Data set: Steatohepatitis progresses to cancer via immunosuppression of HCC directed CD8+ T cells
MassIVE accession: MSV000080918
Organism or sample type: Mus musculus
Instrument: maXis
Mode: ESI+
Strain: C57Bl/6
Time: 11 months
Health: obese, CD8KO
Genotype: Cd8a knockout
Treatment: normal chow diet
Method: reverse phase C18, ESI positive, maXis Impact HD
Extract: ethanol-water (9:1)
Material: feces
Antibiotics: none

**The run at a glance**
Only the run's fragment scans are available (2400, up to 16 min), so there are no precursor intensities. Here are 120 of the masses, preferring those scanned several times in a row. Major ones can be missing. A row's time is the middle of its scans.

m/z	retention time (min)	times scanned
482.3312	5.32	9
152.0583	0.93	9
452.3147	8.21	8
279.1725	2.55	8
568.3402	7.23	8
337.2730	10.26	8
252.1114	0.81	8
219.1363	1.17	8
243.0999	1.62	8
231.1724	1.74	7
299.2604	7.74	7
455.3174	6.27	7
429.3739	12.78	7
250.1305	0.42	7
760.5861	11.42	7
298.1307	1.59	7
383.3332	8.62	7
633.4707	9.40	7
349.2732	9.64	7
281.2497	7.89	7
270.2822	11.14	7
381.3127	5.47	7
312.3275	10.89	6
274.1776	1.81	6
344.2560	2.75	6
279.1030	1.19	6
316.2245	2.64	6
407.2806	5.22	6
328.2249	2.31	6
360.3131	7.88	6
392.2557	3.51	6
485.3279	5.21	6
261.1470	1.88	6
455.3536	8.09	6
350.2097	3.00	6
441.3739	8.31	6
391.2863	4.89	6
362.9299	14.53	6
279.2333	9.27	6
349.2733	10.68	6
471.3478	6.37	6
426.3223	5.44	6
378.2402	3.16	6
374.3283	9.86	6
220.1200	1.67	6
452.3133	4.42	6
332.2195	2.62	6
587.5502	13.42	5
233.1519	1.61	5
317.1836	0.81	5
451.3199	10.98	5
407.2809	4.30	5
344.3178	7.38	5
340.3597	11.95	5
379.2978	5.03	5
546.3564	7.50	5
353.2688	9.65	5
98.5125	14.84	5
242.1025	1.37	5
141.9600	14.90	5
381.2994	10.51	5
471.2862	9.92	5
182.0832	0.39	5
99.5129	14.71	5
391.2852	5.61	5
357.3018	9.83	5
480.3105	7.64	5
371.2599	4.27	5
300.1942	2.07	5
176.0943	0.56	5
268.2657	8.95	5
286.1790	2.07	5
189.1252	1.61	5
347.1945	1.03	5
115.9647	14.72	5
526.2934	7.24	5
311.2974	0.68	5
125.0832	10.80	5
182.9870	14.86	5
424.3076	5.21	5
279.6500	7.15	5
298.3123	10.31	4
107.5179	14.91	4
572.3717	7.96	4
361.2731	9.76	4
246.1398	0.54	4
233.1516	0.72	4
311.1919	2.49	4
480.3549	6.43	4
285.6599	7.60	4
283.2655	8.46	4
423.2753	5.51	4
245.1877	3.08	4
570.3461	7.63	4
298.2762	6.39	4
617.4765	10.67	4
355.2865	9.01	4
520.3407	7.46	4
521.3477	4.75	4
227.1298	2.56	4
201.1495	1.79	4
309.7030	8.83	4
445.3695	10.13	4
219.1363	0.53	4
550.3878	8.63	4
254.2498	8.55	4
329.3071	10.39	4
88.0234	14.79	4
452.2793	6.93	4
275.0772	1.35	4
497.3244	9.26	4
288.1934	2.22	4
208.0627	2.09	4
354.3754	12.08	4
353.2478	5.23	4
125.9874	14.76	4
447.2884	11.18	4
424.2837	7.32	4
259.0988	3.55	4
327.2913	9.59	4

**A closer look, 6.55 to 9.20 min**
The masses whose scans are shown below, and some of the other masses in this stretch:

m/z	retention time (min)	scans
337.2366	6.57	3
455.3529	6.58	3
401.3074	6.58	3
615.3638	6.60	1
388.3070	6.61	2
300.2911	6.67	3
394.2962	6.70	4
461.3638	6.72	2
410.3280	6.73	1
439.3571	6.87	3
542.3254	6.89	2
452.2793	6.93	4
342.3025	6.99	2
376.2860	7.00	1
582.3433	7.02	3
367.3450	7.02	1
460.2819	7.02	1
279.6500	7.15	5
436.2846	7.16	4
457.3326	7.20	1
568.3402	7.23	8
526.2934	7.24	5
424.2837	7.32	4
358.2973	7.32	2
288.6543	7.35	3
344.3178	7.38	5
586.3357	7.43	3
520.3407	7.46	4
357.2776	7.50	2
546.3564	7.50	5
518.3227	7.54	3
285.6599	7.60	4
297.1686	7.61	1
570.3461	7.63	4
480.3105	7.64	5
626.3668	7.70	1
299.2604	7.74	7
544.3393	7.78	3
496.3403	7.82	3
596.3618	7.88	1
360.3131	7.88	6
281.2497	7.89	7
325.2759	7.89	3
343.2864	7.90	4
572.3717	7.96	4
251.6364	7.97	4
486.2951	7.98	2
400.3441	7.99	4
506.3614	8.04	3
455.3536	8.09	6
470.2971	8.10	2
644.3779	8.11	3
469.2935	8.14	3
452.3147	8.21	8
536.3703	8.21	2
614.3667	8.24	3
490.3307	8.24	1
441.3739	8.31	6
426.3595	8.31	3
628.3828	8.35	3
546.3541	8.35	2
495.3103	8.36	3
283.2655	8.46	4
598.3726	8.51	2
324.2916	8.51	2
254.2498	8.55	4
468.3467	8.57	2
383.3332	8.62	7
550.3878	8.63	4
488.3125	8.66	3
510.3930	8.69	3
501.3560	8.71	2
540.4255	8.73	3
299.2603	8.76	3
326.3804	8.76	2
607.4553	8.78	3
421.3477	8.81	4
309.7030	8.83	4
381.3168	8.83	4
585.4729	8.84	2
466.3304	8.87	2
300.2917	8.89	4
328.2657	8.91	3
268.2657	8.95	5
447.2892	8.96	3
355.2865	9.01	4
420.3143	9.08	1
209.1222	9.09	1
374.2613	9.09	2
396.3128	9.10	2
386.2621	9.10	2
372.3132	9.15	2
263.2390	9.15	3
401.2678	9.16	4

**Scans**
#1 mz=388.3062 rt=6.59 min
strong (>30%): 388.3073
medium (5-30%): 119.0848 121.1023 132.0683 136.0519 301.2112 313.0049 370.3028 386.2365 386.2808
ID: Ion formula probably C21H42NO5+. This scan alone may not settle the call.

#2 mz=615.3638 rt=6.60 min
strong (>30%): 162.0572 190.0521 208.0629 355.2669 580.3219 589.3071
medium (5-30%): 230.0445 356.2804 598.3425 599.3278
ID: Losses from the precursor: NH3 to 598.3425, H2O + NH3 to 580.3219. No confident formula. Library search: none.

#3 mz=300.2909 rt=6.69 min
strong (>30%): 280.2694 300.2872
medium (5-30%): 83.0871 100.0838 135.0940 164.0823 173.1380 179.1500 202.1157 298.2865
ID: Small ions: 83.0871 C6H11+. No confident formula. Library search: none.

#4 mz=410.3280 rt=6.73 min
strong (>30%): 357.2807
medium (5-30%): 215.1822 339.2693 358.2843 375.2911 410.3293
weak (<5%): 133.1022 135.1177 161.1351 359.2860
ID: [M+NH4]+ of C24H40O4; probably ChenoDeoxyCholic acid, CC(CCC(=O)O)C1CCC2C3C(O)CC4CC(O)CCC4(C)C3CCC12C or a near isomer. Estimated probability 0.83.
Assigned peaks:
  375.2911: C24H39O3+ (H2O + NH3 lost)
  357.2807: C24H37O2+ (2 H2O + NH3 lost)
  339.2693: C24H35O+
  215.1822: C16H23+
  133.1022: C10H13+

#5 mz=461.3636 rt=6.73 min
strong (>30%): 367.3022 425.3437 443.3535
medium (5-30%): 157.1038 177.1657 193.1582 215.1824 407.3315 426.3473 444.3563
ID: Likely formula C29H48O4 ([M+H]+, ion C29H49O4+). Estimated probability 0.79.
Assigned peaks:
  443.3535: C29H47O3+ (H2O lost)
  425.3437: C29H45O2+ (2 H2O lost)
  407.3315: C29H43O+ (3 H2O lost)
  367.3022: C26H39O+
  215.1824: C16H23+
  193.1582: C13H21O+
  177.1657: C13H21+
  157.1038: C12H13+

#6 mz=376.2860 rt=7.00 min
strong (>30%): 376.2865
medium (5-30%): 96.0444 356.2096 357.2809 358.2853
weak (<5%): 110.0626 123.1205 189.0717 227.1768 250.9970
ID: Ion formula probably C23H38NO3+.

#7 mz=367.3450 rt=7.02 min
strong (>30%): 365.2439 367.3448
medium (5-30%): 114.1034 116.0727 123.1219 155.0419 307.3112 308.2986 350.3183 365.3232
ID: Composition C21H43N4O+; not identified further. This scan alone may not settle the call.

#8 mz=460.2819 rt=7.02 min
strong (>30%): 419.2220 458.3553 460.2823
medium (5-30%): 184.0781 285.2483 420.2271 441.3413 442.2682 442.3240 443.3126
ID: Losses from the precursor: H2O to 442.2682. No confident formula. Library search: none.

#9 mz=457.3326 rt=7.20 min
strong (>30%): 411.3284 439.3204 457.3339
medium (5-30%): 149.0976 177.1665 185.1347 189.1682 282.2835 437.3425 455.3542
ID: Likely formula C29H44O4 ([M+H]+, ion C29H45O4+). Estimated probability 0.77.
Assigned peaks:
  457.3339: C29H45O4+ precursor
  439.3204: C29H43O3+ (H2O lost)
  411.3284: C28H43O2+ (CH2O2 lost)
  185.1347: C14H17+
  177.1665: C13H21+
  149.0976: C10H13O+

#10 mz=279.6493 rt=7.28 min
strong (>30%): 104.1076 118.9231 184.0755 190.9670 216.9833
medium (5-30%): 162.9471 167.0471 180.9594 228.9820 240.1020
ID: No confident formula. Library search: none.

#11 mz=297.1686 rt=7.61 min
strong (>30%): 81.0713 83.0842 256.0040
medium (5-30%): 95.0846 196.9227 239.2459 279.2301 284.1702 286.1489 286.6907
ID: Small ions: 83.0842 C6H11+, 81.0713 C6H9+. No confident formula. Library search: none.

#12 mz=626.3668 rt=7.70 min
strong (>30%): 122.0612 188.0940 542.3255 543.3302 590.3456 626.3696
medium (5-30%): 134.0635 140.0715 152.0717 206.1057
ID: Losses from the precursor: 2 H2O to 590.3456. No confident formula. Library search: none.

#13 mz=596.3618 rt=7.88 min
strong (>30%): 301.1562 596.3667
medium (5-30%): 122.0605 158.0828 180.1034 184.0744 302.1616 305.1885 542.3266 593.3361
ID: Losses from the precursor: 3 H2O to 542.3266. Tentative formulas, best first: C35H50NO7+, score 0.19. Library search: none.

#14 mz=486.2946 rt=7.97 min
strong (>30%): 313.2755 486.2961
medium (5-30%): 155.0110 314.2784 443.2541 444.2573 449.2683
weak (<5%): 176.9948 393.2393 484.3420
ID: Tentatively the lipid LPE O-18:2 (C23H46NO6P, [M+Na]+). This scan alone may not settle the call. Estimated probability 0.58.
Assigned peaks:
  486.2961: C23H46NNaO6P+ precursor
  443.2541: C21H41NaO6P+ (C2H5N lost)
  313.2755: C19H37O3+

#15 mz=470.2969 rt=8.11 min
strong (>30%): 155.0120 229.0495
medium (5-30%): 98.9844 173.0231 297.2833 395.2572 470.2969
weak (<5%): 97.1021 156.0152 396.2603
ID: Likely the lipid LPG O-16:1 (C22H45O8P, [M+H]+). What was isolated is the M+1 isotope of that ion. Estimated probability 0.86.

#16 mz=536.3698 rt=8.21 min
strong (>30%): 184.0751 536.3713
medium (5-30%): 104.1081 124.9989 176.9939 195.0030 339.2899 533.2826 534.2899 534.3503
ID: Likely the lipid LPC 19:1 (C27H54NO7P, [M+H]+). Estimated probability 0.75.
Assigned peaks:
  536.3713: C27H55NO7P+ precursor
  339.2899: C21H39O3+
  176.9939: C5H6O5P+
  124.9989: C2H6O4P+
  104.1081: C5H14NO+

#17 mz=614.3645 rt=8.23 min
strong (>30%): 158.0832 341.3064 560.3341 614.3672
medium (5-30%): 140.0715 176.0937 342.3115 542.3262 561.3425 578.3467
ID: Losses from the precursor: 2 H2O to 578.3467, 3 H2O to 560.3341. No confident formula. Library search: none.

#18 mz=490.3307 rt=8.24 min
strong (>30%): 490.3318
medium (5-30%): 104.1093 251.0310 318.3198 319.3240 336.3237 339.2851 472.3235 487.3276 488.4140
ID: Tentatively the lipid LPE O-20:3 (C25H48NO6P, [M+H]+). This scan alone may not settle the call. Estimated probability 0.66.
Assigned peaks:
  490.3318: C25H49NO6P+ precursor
  472.3235: C25H47NO5P+ (H2O lost)
  318.3198: C22H40N+
  104.1093: C5H14NO+

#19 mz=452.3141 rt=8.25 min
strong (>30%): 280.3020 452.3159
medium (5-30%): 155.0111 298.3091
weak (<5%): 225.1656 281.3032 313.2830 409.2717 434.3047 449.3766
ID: Tentatively the lipid LPE O-17:1 (C22H46NO6P, [M+H]+). Estimated probability 0.60.
Assigned peaks:
  452.3159: C22H47NO6P+ precursor
  434.3047: C22H45NO5P+ (H2O lost)
  409.2717: C20H42O6P+ (C2H5N lost)
  298.3091: C19H40NO+
  280.3020: C19H38N+
  225.1656: C17H21+
  155.0111: C3H8O5P+

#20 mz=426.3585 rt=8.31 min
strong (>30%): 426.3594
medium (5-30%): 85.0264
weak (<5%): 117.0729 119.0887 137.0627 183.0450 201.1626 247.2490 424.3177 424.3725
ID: Composition C25H48NO4+; not identified further. This scan alone may not settle the call.

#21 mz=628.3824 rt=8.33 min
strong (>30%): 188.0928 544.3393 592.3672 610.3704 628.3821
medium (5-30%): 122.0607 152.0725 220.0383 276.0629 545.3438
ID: Losses from the precursor: H2O to 610.3704. Tentative formulas, best first: C31H54N3O10+, score 0.37; C34H55NNaO8+, score 0.33; C36H54NO8+, score 0.27. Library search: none.

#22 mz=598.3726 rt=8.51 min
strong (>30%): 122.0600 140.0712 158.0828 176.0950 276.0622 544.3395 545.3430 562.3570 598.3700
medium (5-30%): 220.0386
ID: Losses from the precursor: 3 H2O to 544.3395. No confident formula. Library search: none.

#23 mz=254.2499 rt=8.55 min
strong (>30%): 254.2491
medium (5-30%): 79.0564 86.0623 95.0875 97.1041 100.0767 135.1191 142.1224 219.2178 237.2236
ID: Likely the lipid FA 16:1 amide (C16H31NO, [M+H]+). Estimated probability 0.75.
Assigned peaks:
  254.2491: C16H32NO+ precursor
  237.2236: C16H29O+ (NH3 lost)
  142.1224: C8H16NO+
  135.1191: C10H15+
  100.0767: C5H10NO+
  95.0875: C7H11+
  86.0623: C4H8NO+
  79.0564: C6H7+

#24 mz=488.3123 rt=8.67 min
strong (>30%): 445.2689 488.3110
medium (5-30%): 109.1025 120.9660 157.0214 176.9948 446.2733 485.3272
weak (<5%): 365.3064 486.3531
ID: Likely the lipid LPE O-18:1 (C23H48NO6P, [M+Na]+). Estimated probability 0.75.
Assigned peaks:
  488.3110: C23H48NNaO6P+ precursor
  445.2689: C21H43NaO6P+ (C2H5N lost)
  365.3064: C21H42NaO3+
  109.1025: C8H13+

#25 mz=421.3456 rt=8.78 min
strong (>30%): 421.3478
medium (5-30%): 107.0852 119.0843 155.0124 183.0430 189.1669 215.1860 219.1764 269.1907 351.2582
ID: Ion formula probably C30H45O+. This scan alone may not settle the call.

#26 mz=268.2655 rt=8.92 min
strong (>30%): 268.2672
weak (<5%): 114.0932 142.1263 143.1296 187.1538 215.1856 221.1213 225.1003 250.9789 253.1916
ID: Ion formula probably C17H34NO+. This scan alone may not settle the call.

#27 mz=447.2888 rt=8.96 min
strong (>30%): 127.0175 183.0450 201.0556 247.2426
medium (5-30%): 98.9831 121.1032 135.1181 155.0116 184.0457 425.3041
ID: Ion formula probably C23H44O6P+. Another ion of the same compound would help confirm this.

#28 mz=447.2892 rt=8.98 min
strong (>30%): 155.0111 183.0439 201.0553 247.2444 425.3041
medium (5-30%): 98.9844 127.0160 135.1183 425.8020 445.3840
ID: Ion formula probably C23H44O6P+. Another ion of the same compound would help confirm this. Estimated probability 0.87.
Assigned peaks:
  247.2444: C18H31+
  155.0111: C3H8O5P+
  135.1183: C10H15+
  127.0160: C2H8O4P+
  98.9844: H4O4P+

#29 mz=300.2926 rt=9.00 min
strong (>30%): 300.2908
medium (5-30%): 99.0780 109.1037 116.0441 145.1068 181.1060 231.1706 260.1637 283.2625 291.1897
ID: Ion formula probably C18H38NO2+.

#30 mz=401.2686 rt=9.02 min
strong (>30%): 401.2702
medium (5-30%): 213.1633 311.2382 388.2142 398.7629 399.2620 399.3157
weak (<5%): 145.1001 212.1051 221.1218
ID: Ion formula probably C23H38NaO4+. This scan alone may not settle the call.

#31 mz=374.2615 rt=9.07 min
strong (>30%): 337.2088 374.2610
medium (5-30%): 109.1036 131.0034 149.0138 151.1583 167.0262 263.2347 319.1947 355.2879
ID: Small ions: 109.1036 C8H13+. No confident formula. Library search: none.

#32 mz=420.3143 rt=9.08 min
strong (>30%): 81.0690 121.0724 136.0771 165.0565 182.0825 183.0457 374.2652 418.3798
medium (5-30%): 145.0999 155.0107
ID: Ion formula probably C25H42NO4+. Estimated probability 0.57.
Assigned peaks:
  183.0457: C12H7O2+
  182.0825: C9H12NO3+
  165.0565: C9H9O3+
  136.0771: C8H10NO+
  81.0690: C6H9+
Chance of each structure for C25H41NO4 [M+H]+:
  Tyr-C16:0, CCCCCCCCCCCCCCCC(=O)NC(Cc1ccc(O)cc1)C(=O)O, p=0.12
  CCCCCCCCCCCCCCCC(=O)NC(Cc1ccccc1O)C(=O)O (in silico), p=0.04
  other, p=0.84

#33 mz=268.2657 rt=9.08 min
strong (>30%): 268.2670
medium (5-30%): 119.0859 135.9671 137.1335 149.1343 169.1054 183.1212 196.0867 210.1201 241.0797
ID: Ion formula probably C17H34NO+. This scan alone may not settle the call.

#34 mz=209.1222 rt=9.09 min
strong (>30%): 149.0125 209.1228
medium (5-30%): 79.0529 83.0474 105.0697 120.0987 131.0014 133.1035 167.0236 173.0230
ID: No confident formula. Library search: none.

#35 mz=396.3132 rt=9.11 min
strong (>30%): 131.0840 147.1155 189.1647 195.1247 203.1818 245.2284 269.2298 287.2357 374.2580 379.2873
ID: Ion formula probably C23H42NO4+. Estimated probability 0.86.
Assigned peaks:
  379.2873: C23H39O4+ (NH3 lost)
  287.2357: C20H31O+
  269.2298: C20H29+
  245.2284: C18H29+
  203.1818: C15H23+
  189.1647: C14H21+

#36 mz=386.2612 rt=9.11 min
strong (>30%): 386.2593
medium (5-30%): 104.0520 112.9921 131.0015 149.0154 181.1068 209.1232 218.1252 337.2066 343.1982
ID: No confident formula. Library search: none.

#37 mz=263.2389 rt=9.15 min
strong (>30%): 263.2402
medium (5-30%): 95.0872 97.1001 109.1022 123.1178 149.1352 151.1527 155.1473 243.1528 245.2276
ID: Composition C18H31O+; not identified further. This scan alone may not settle the call. Estimated probability 0.95.
Assigned peaks:
  263.2402: C18H31O+ precursor
  245.2276: C18H29+ (H2O lost)
  149.1352: C11H17+
  123.1178: C9H15+
  109.1022: C8H13+
  97.1001: C7H13+
  95.0872: C7H11+

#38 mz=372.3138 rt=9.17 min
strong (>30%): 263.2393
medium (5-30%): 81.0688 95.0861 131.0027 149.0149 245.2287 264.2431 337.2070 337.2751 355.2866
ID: Likely formula C21H38O4 ([M+NH4]+, ion C21H42NO4+). Estimated probability 0.97.
Assigned peaks:
  355.2866: C21H39O4+ (NH3 lost)
  337.2751: C21H37O3+ (H2O + NH3 lost)
  263.2393: C18H31O+
  245.2287: C18H29+
  95.0861: C7H11+
  81.0688: C6H9+

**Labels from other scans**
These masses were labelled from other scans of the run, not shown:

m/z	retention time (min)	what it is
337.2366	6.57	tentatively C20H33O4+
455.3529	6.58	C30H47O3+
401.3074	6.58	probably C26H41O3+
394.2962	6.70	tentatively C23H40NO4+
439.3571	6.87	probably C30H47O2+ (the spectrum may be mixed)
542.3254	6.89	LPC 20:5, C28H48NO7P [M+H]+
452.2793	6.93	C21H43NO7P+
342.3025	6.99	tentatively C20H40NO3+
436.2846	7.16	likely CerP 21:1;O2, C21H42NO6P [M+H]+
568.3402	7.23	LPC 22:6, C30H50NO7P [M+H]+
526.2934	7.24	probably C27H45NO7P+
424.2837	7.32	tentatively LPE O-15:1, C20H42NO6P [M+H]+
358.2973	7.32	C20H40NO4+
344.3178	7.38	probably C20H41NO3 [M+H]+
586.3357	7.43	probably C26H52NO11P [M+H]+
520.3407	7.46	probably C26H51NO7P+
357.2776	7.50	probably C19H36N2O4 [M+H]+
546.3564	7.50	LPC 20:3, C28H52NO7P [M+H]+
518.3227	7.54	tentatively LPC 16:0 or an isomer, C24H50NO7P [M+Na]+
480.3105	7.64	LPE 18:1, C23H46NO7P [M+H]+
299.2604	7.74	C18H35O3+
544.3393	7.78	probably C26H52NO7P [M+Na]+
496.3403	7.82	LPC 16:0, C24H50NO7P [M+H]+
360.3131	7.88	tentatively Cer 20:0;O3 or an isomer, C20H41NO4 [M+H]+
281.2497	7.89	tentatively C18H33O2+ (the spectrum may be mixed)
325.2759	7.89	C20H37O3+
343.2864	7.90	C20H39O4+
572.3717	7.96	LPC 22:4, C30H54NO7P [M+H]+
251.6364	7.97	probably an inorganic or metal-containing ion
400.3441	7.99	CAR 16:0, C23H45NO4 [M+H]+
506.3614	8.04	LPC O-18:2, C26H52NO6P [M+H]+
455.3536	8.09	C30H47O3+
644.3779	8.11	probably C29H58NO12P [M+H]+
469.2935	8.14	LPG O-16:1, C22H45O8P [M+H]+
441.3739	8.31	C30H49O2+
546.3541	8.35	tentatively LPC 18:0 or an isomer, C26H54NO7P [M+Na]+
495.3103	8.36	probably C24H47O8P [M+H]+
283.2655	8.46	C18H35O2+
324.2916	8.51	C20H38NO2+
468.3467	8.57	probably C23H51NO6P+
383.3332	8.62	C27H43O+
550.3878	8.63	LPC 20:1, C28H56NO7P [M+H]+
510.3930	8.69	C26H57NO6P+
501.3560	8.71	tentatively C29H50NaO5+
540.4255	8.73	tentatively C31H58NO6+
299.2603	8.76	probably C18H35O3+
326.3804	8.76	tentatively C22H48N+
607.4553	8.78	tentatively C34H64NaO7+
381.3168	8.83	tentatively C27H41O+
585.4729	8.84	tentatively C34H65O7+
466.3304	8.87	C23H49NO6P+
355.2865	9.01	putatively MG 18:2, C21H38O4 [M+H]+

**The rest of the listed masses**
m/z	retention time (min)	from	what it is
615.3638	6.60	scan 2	not assigned
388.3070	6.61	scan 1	tentatively C21H42NO5+
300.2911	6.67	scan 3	not assigned
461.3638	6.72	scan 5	probably C29H48O4 [M+H]+
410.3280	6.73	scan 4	likely ChenoDeoxyCholic acid or an isomer, C24H40O4 [M+NH4]+
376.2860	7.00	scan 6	tentatively C23H38NO3+
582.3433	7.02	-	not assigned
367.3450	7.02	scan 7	probably C21H43N4O+
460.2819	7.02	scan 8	not assigned
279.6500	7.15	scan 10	not assigned
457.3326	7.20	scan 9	probably C29H44O4 [M+H]+
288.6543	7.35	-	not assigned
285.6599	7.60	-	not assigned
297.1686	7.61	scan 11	not assigned
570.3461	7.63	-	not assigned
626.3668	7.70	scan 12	not assigned
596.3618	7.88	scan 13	not assigned
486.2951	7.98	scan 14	tentatively LPE O-18:2, C23H46NO6P [M+Na]+
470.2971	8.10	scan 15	perhaps an isotope peak of C22H46O8P+
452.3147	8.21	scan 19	tentatively LPE O-17:1, C22H46NO6P [M+H]+
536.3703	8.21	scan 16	likely LPC 19:1, C27H54NO7P [M+H]+
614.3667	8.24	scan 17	not assigned
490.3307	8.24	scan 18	tentatively LPE O-20:3, C25H48NO6P [M+H]+
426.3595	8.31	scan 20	probably C25H48NO4+
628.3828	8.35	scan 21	not assigned
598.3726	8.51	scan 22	not assigned
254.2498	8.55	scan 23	likely FA 16:1 amide, C16H31NO [M+H]+
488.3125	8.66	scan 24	likely LPE O-18:1, C23H48NO6P [M+Na]+
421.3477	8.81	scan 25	tentatively C30H45O+
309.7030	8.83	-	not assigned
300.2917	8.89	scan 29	tentatively C18H38NO2+
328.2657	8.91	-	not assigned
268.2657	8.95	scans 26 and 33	tentatively C17H34NO+
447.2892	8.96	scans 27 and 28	tentatively C23H44O6P+
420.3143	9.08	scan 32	tentatively C25H42NO4+
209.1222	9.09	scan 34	not assigned
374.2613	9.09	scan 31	not assigned
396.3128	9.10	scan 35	tentatively C23H42NO4+
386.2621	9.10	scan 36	not assigned
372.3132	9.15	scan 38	probably C21H38O4 [M+NH4]+
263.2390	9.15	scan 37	probably C18H31O+
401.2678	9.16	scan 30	tentatively C23H38NaO4+